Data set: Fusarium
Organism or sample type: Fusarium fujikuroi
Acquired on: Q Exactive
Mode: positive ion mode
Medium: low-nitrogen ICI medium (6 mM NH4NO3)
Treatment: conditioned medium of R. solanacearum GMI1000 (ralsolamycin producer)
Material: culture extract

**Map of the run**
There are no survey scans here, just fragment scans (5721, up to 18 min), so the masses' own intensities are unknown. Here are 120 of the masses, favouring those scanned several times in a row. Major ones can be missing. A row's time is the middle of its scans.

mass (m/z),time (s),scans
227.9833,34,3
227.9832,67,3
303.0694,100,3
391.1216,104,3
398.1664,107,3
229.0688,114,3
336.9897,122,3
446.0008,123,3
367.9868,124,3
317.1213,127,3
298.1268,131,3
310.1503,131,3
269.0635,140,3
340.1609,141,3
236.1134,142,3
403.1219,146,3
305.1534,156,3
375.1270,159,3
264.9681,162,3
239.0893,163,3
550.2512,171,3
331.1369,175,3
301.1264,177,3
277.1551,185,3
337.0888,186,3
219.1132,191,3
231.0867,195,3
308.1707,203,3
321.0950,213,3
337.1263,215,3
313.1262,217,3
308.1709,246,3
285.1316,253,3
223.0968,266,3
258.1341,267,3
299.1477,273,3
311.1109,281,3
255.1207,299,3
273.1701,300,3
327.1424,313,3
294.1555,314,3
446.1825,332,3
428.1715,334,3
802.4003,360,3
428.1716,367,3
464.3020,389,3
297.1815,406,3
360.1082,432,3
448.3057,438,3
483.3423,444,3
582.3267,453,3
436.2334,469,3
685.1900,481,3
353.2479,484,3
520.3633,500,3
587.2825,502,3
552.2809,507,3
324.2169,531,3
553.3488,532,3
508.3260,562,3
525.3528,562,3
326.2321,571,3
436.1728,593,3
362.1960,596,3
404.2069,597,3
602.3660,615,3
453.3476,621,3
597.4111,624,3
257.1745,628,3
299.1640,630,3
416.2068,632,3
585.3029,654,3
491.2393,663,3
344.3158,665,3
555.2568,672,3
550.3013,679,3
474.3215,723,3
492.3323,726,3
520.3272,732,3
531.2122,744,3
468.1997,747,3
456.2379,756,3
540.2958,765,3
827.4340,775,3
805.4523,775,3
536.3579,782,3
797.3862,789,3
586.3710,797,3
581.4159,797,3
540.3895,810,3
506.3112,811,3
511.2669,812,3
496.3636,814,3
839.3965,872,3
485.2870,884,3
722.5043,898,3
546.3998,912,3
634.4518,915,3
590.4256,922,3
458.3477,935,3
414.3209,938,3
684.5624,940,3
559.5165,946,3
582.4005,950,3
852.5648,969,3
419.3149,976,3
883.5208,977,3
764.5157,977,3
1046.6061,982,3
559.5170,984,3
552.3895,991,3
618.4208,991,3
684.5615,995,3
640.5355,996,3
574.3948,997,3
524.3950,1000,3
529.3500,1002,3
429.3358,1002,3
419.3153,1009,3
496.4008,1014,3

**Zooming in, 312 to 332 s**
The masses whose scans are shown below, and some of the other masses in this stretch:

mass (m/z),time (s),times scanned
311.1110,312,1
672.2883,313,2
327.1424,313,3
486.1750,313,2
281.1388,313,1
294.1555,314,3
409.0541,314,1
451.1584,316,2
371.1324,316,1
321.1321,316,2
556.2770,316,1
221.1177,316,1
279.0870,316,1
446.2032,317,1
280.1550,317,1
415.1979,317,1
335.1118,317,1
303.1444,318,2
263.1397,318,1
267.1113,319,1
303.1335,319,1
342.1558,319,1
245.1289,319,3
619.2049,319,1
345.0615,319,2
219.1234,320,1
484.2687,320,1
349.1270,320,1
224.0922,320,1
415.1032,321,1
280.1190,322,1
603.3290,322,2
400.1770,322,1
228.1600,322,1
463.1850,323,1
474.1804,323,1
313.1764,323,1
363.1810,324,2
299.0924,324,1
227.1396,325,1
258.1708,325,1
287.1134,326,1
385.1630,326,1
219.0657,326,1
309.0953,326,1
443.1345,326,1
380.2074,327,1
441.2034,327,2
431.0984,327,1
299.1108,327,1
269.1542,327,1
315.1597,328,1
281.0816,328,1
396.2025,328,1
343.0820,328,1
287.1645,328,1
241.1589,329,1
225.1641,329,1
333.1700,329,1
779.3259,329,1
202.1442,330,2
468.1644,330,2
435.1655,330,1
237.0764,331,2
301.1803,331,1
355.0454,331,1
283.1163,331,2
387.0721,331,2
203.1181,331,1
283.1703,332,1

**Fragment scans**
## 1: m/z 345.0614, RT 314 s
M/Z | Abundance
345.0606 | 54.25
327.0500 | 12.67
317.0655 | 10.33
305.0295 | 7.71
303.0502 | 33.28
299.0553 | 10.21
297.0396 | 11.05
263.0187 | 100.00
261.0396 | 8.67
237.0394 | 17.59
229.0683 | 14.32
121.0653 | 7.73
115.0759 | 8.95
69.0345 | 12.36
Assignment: Candidate ion formulas, none certain: C17H13O8+ 0.86. Under C17H13O8+: assigned ions: 327.0500 C17H11O7+, 317.0655 C16H13O7+, 305.0295 C14H9O8+, 303.0502 C15H11O7+, 299.0553 C16H11O6+, 297.0396 C16H9O6+, 263.0187 C12H7O7+, 261.0396 C13H9O6+, 237.0394 C11H9O6+, 69.0345 C4H5O+.

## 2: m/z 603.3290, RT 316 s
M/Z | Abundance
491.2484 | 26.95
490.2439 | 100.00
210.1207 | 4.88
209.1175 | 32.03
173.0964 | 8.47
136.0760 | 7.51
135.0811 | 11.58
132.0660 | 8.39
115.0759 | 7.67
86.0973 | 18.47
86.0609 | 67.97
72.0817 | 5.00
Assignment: Low-mass fragments fit 136.0760 C8H10NO+, 135.0811 C9H11O+, 132.0660 C5H10NO3+, 115.0759 C6H11O2+, 86.0973 C5H12N+, 86.0609 C4H8NO+, 72.0817 C4H10N+. Possible markers: 86.0973 (leucine or isoleucine immonium).

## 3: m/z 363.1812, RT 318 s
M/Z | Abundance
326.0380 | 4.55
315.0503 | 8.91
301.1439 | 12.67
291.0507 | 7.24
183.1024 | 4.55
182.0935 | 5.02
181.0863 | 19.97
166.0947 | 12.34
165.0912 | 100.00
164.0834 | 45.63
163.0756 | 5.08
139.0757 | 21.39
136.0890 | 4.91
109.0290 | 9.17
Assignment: Best ion formula, uncertain: C20H27O6+. A better scan would help confirm this.
Peaks: 301.1439: C18H21O4+ | 183.1024: C10H15O3+ | 181.0863: C10H13O3+ | 165.0912: C10H13O2+ | 164.0834: C10H12O2+• | 163.0756: C10H11O2+ | 139.0757: C8H11O2+ | 109.0290: C6H5O2+

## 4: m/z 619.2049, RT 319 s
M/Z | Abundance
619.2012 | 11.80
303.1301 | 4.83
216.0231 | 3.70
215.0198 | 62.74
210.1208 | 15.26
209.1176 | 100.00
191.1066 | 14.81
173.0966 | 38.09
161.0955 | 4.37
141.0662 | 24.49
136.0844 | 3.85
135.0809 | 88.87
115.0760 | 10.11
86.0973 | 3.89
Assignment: Low-mass fragments fit 141.0662 C6H9N2O2+, 135.0809 C9H11O+, 115.0760 C6H11O2+.

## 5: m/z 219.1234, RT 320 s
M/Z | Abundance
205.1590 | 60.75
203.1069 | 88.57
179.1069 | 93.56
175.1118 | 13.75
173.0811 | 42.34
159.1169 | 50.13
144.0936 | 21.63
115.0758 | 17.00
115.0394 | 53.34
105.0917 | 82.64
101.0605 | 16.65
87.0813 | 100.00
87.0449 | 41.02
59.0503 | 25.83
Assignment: Mass differences fit C2H6O to 173.0811, C5H8O4 to 87.0813. Low-mass fragments fit 115.0758 C6H11O2+, 115.0394 C5H7O3+, 105.0917 C5H13O2+, 101.0605 C5H9O2+, 87.0813 C5H11O+, 87.0449 C4H7O2+.

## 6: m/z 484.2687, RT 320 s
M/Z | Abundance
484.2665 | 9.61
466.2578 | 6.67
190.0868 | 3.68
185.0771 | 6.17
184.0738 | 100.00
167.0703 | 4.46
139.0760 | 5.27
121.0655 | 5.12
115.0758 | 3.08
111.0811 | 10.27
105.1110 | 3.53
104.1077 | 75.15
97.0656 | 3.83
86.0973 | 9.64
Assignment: C21H43NO9P+; most likely C21H42NO9P as [M+H]+. No structure assigned.
Peaks: 484.2665: C21H43NO9P+ (precursor) | 466.2578: C21H41NO8P+ | 184.0738: C5H15NO4P+ | 167.0703: C9H11O3+ | 139.0760: C8H11O2+ | 121.0655: C8H9O+ | 111.0811: C7H11O+ | 104.1077: C5H14NO+ | 86.0973: C5H12N+

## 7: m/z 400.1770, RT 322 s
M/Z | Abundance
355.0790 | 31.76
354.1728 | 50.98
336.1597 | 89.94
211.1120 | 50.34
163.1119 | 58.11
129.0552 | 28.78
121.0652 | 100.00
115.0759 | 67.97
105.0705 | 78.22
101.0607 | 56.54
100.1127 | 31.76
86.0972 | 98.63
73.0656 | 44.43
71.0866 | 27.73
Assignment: Mass differences fit CH2O2 to 354.1728. Low-mass fragments fit 129.0552 C6H9O3+, 121.0652 C8H9O+, 115.0759 C6H11O2+, 105.0705 C8H9+, 101.0607 C5H9O2+, 100.1127 C6H14N+, 86.0972 C5H12N+, 73.0656 C4H9O+. Possible markers: 86.0972 (leucine or isoleucine immonium). Candidate ion formulas, none certain: C22H26NO6+ 0.37.

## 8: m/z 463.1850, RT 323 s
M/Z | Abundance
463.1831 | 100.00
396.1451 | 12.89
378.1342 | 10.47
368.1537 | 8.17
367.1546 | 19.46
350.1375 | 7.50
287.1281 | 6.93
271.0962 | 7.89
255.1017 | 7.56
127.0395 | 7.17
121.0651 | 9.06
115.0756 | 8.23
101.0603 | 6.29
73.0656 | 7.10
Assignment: [M+Na]+ of C24H28N2O6, probably Diferuloyl putrescine, COc1cc(C=CC(=O)NCCCCNC(=O)C=Cc2ccc(O)c(OC)c2)ccc1O. This ion alone may not settle the call.
Peaks: 463.1831: C24H28N2NaO6+ (precursor) | 396.1451: C22H22NO6+ | 378.1342: C22H20NO5+ | 368.1537: C24H20N2O2+• | 367.1546: C22H23O5+ | 350.1375: C19H21NNaO4+ | 287.1281: C17H19O4+ | 255.1017: C16H15O3+ | 127.0395: C6H7O3+ | 121.0651: C8H9O+ | 115.0756: C6H11O2+ | 101.0603: C5H9O2+ | 73.0656: C4H9O+

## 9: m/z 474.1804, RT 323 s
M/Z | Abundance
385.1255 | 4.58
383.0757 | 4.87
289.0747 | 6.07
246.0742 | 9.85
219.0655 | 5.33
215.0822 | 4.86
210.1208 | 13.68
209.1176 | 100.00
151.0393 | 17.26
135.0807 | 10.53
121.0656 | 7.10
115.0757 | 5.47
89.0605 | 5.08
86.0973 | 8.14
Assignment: Low-mass fragments fit 121.0656 C8H9O+, 115.0757 C6H11O2+, 89.0605 C4H9O2+, 86.0973 C5H12N+.

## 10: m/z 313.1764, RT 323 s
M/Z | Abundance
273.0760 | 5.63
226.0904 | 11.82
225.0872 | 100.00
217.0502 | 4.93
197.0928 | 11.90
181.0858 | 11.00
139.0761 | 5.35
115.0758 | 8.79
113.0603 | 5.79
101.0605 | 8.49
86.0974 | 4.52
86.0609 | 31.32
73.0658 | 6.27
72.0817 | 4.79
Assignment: Candidate ion formulas, none certain: C15H25N2O5+ 0.62. The first would be C15H24N2O5 as [M+H]+. Under C15H25N2O5+: fragment formulas: 225.0872 C10H13N2O4+, 197.0928 C9H13N2O3+, 181.0858 C10H13O3+, 139.0761 C8H11O2+, 115.0758 C6H11O2+, 113.0603 C6H9O2+, 101.0605 C5H9O2+, 86.0974 C5H12N+, 86.0609 C4H8NO+, 73.0658 C4H9O+, 72.0817 C4H10N+.

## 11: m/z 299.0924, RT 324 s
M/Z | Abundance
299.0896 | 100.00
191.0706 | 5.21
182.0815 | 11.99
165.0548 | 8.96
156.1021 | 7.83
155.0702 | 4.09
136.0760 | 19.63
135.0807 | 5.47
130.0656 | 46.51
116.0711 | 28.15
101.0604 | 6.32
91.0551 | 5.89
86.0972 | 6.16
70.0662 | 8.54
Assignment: Low-mass fragments fit 136.0760 C8H10NO+, 135.0807 C9H11O+, 130.0656 C9H8N+, 116.0711 C5H10NO2+, 101.0604 C5H9O2+, 91.0551 C7H7+, 86.0972 C5H12N+. Possible markers: 136.0760 (tyrosine immonium), 130.0656 (indole methylene).

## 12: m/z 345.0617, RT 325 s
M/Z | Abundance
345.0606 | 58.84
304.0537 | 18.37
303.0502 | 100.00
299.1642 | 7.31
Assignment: Candidate ion formulas, none certain: C17H13O8+ 0.21.

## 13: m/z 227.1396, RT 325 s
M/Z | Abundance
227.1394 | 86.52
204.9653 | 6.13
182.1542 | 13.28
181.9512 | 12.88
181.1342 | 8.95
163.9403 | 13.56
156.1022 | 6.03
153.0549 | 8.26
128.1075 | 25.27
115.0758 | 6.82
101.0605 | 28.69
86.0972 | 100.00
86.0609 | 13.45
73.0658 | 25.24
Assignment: C11H19N2O3+; most likely C11H18N2O3 as [M+H]+. No structure assigned. Class: Carboxylic acids and derivatives.
Peaks: 227.1394: C11H19N2O3+ (precursor) | 181.1342: C10H17N2O+ | 156.1022: C8H14NO2+ | 153.0549: C8H9O3+ | 128.1075: C7H14NO+ | 115.0758: C6H11O2+ | 101.0605: C5H9O2+ | 86.0972: C5H12N+ | 86.0609: C4H8NO+ | 73.0658: C4H9O+

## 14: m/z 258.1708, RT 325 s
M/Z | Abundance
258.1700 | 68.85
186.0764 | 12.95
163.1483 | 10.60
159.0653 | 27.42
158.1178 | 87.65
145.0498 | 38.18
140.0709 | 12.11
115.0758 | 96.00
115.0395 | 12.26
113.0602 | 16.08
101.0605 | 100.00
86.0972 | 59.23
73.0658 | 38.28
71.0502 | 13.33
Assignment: Low-mass fragments fit 115.0758 C6H11O2+, 115.0395 C5H7O3+, 113.0602 C6H9O2+, 101.0605 C5H9O2+, 86.0972 C5H12N+, 73.0658 C4H9O+. Possible markers: 86.0972 (leucine or isoleucine immonium). Candidate ion formulas, none certain: C13H24NO4+ 0.44.

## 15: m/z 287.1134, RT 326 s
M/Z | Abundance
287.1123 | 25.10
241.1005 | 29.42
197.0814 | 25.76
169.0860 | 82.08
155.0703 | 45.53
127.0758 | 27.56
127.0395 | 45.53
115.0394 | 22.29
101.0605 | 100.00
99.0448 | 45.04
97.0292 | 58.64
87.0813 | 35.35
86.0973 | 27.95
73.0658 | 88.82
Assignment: Low-mass fragments fit 127.0758 C7H11O2+, 127.0395 C6H7O3+, 115.0394 C5H7O3+, 101.0605 C5H9O2+, 99.0448 C5H7O2+, 97.0292 C5H5O2+, 87.0813 C5H11O+, 86.0973 C5H12N+, 73.0658 C4H9O+. Possible markers: 86.0973 (leucine or isoleucine immonium). Candidate ion formulas, none certain: C14H15N4O3+ 0.44.

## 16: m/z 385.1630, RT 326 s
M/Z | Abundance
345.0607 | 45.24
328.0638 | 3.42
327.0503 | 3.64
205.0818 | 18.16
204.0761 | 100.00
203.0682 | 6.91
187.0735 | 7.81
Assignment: Best ion formula, uncertain: C20H26NaO6+.
Peaks: 204.0761: C10H13NaO3+• | 203.0682: C10H12NaO3+ | 187.0735: C10H12NaO2+

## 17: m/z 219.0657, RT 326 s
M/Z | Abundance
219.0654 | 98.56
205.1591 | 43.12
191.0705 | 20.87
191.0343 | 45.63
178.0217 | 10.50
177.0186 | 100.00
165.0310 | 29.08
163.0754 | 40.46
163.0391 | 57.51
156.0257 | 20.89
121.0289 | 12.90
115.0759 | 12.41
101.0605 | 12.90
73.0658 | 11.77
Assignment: Composition C12H11O4+; not identified further.
Peaks: 219.0654: C12H11O4+ (precursor) | 191.0705: C11H11O3+ | 191.0343: C10H7O4+ | 177.0186: C9H5O4+ | 163.0754: C10H11O2+ | 163.0391: C9H7O3+ | 121.0289: C7H5O2+

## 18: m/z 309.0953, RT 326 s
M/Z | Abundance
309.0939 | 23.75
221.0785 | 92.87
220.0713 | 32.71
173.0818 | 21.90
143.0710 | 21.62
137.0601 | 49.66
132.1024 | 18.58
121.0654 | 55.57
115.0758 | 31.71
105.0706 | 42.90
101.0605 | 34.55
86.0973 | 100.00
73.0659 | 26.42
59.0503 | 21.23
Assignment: Low-mass fragments fit 143.0710 C7H11O3+, 132.1024 C6H14NO2+, 121.0654 C8H9O+, 115.0758 C6H11O2+, 105.0706 C8H9+, 101.0605 C5H9O2+, 86.0973 C5H12N+. Possible markers: 86.0973 (leucine or isoleucine immonium).

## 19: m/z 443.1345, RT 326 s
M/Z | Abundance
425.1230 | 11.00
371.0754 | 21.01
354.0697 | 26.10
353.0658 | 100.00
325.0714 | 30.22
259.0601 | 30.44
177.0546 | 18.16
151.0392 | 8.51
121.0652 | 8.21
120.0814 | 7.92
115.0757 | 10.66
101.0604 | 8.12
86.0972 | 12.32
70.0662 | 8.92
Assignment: Low-mass fragments fit 121.0652 C8H9O+, 120.0814 C8H10N+, 115.0757 C6H11O2+, 101.0604 C5H9O2+, 86.0972 C5H12N+. Candidate ion formulas, none certain: C20H23F3N2O4P+ 0.17.

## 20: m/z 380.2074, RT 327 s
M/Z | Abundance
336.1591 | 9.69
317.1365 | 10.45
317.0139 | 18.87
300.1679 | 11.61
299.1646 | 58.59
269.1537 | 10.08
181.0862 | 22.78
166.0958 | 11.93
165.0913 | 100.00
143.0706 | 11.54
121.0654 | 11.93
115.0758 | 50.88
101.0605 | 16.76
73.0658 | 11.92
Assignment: C20H30NO6+; most likely C20H26O6 as [M+NH4]+. No structure assigned.
Peaks: 299.1646: C19H23O3+ | 269.1537: C18H21O2+ | 181.0862: C10H13O3+ | 165.0913: C10H13O2+ | 143.0706: C7H11O3+ | 121.0654: C8H9O+ | 115.0758: C6H11O2+ | 101.0605: C5H9O2+ | 73.0658: C4H9O+

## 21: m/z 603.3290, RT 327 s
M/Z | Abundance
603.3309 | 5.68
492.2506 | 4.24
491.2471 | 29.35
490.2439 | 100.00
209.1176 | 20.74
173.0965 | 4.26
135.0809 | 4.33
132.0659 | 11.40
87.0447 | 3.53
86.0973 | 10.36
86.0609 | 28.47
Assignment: Low-mass fragments fit 132.0659 C5H10NO3+, 86.0973 C5H12N+, 86.0609 C4H8NO+.

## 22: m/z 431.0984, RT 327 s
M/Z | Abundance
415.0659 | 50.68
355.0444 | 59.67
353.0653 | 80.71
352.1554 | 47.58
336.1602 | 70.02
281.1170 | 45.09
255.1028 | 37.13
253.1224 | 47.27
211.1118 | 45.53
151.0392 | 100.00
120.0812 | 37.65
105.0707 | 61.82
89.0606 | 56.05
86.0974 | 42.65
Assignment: Low-mass fragments fit 120.0812 C8H10N+, 105.0707 C8H9+, 89.0606 C4H9O2+, 86.0974 C5H12N+. Possible markers: 120.0812 (phenylalanine immonium), 89.0606 (polyethylene glycol unit), 86.0974 (leucine or isoleucine immonium).

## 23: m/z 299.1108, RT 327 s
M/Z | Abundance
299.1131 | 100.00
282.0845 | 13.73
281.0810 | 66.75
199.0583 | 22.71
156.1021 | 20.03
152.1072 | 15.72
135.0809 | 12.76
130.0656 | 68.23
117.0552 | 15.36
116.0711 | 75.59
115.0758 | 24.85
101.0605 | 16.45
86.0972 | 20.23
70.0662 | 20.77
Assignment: Low-mass fragments fit 135.0809 C9H11O+, 130.0656 C9H8N+, 117.0552 C5H9O3+, 116.0711 C5H10NO2+, 115.0758 C6H11O2+, 101.0605 C5H9O2+, 86.0972 C5H12N+. Possible markers: 130.0656 (indole methylene), 86.0972 (leucine or isoleucine immonium).

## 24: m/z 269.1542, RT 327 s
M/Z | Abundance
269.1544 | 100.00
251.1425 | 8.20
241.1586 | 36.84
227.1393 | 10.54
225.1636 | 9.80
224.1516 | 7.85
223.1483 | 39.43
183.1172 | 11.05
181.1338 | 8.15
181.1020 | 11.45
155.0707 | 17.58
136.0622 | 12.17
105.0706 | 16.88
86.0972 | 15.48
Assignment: Low-mass fragments fit 136.0622 C5H6N5+, 105.0706 C8H9+, 86.0972 C5H12N+. Possible markers: 136.0622 (protonated adenine), 86.0972 (leucine or isoleucine immonium).

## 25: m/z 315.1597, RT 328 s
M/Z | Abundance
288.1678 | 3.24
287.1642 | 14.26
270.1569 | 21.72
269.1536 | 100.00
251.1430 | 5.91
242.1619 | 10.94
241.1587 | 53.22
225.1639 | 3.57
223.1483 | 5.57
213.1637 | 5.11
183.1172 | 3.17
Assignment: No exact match. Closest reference: 8,9-epoxy-14-oxo-germacra-1,10E,4,5Z,7,11-trienolide, C=C1C(=O)OC2C=C(C)CCC=C(C=O)C3OC3C12 ([M+H]+ 261.1121), shifted by +54.0470 (+C4H6). That gives C19H22O4 ([M+H]+). The formula is firmer than the structure.
Peaks: 287.1642: C18H23O3+ | 269.1536: C18H21O2+ | 251.1430: C18H19O+ | 241.1587: C17H21O+ | 225.1639: C17H21+ | 223.1483: C17H19+ | 213.1637: C16H21+

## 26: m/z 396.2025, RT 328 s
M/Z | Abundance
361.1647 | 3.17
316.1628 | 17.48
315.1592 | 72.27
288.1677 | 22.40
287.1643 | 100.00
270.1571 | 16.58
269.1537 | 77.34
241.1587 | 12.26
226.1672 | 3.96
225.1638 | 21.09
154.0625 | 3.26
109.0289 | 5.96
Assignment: C20H30NO7+; most likely C20H26O7 as [M+NH4]+. No structure assigned.
Peaks: 315.1592: C19H23O4+ | 287.1643: C18H23O3+ | 269.1537: C18H21O2+ | 241.1587: C17H21O+ | 225.1638: C17H21+ | 109.0289: C6H5O2+

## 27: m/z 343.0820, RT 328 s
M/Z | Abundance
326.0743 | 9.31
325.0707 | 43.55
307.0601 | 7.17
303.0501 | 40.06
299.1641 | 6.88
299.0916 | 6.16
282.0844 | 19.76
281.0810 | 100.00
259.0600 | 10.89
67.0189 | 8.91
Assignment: Best ion formula, uncertain: C18H15O7+.
Peaks: 325.0707: C18H13O6+ | 307.0601: C18H11O5+ | 303.0501: C15H11O7+ | 299.0916: C17H15O5+ | 281.0810: C17H13O4+ | 259.0600: C14H11O5+ | 67.0189: C4H3O+

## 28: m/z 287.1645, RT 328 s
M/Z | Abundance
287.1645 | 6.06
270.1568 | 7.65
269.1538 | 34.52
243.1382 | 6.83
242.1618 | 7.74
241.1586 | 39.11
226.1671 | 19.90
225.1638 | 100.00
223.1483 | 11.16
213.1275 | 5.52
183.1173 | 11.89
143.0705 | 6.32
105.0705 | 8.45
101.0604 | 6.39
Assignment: Composition C18H23O3+; not identified further.
Peaks: 287.1645: C18H23O3+ (precursor) | 269.1538: C18H21O2+ | 243.1382: C16H19O2+ | 241.1586: C17H21O+ | 225.1638: C17H21+ | 223.1483: C17H19+ | 213.1275: C15H17O+ | 183.1173: C14H15+ | 143.0705: C7H11O3+ | 105.0705: C8H9+ | 101.0604: C5H9O2+

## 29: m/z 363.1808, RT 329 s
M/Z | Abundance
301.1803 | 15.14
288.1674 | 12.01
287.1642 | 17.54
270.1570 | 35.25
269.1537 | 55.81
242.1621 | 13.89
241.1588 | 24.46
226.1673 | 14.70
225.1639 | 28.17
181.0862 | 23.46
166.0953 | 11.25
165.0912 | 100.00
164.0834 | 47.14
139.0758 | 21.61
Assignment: Appears at about the same time as scan 20, and together they fit one molecule, C20H26O6, as [M+NH4]+ there and [M+H]+ here. The ion is then C20H27O6+.
Peaks: 301.1803: C19H25O3+ | 287.1642: C18H23O3+ | 269.1537: C18H21O2+ | 241.1588: C17H21O+ | 225.1639: C17H21+ | 181.0862: C10H13O3+ | 165.0912: C10H13O2+ | 164.0834: C10H12O2+• | 139.0758: C8H11O2+

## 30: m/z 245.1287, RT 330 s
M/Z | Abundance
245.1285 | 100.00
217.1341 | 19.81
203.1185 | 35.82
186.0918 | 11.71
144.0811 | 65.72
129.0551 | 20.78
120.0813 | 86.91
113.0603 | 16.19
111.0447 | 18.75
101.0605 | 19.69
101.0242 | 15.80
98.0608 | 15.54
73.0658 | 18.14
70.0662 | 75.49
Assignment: [M+H]+ of C14H16N2O2; probably cyclo(L-Phe-D-Pro), O=C1NC(Cc2ccccc2)C(=O)N2CCCC12 or a near isomer.
Peaks: 245.1285: C14H17N2O2+ (precursor) | 217.1341: C13H17N2O+ | 203.1185: C12H15N2O+ | 186.0918: C12H12NO+ | 144.0811: C10H10N+ | 120.0813: C8H10N+ | 113.0603: C6H9O2+ | 111.0447: C6H7O2+ | 101.0605: C5H9O2+ | 98.0608: C5H8NO+ | 73.0658: C4H9O+ | 70.0662: C4H8N+

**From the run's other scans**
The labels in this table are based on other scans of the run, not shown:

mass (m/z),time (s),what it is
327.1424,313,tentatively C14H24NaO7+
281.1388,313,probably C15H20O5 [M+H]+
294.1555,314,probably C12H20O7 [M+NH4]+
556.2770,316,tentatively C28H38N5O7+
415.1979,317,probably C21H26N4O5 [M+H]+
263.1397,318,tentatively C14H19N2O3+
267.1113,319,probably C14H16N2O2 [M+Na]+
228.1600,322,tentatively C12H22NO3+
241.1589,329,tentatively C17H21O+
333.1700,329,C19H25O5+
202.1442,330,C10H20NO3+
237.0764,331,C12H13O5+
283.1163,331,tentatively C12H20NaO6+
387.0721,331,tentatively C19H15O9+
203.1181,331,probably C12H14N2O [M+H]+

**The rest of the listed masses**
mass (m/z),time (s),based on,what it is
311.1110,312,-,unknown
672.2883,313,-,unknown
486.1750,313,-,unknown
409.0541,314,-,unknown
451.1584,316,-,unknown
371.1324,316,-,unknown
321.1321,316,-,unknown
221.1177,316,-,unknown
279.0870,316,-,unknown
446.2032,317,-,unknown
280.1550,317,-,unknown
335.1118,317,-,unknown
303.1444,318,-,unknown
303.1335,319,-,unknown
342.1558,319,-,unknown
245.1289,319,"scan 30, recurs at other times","likely cyclo(L-Phe-D-Pro) or an isomer, C14H16N2O2 [M+H]+ (perhaps background, or a peak's tail)"
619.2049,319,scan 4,unknown
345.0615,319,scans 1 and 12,unknown
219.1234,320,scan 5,unknown
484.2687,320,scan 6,probably C21H42NO9P [M+H]+
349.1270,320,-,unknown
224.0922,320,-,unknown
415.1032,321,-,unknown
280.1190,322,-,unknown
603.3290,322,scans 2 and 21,unknown
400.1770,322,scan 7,unknown
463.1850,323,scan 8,"likely Diferuloyl putrescine, C24H28N2O6 [M+Na]+"
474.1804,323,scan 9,unknown
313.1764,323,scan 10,unknown
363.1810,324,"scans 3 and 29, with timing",probably [M+H]+ of the molecule that gives 380.2074 (C20H26O6)
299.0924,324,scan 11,unknown
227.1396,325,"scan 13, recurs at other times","probably C11H18N2O3 [M+H]+ (perhaps background, or a peak's tail)"
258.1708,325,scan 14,unknown
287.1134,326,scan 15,unknown
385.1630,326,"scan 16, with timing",probably [M+Na]+ of the molecule that gives 380.2074 (C20H26O6)
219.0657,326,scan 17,C12H11O4+
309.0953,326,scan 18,unknown
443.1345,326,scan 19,unknown
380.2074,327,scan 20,probably C20H26O6 [M+NH4]+
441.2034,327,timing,probably [M+H]+ of the molecule that gives 463.1850 (likely Diferuloyl putrescine)
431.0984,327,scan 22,unknown
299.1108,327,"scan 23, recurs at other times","unknown (perhaps background, or a peak's tail)"
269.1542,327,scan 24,unknown
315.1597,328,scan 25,probably C19H22O4 [M+H]+
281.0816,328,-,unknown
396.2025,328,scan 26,probably C20H26O7 [M+NH4]+
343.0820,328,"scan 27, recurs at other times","tentatively C18H15O7+ (perhaps background, or a peak's tail)"
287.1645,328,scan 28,C18H23O3+
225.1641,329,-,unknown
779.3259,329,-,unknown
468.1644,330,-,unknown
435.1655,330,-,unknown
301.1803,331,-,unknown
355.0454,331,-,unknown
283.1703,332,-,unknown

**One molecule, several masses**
- At 323 s, 2 masses probably come from one molecule, likely Diferuloyl putrescine (C24H28N2O6): 463.1850 [M+Na]+ and 441.2034 [M+H]+.
- At 327 s, 3 masses probably come from one molecule, C20H26O6: 380.2074 [M+NH4]+, 363.1810 [M+H]+ and 385.1630 [M+Na]+.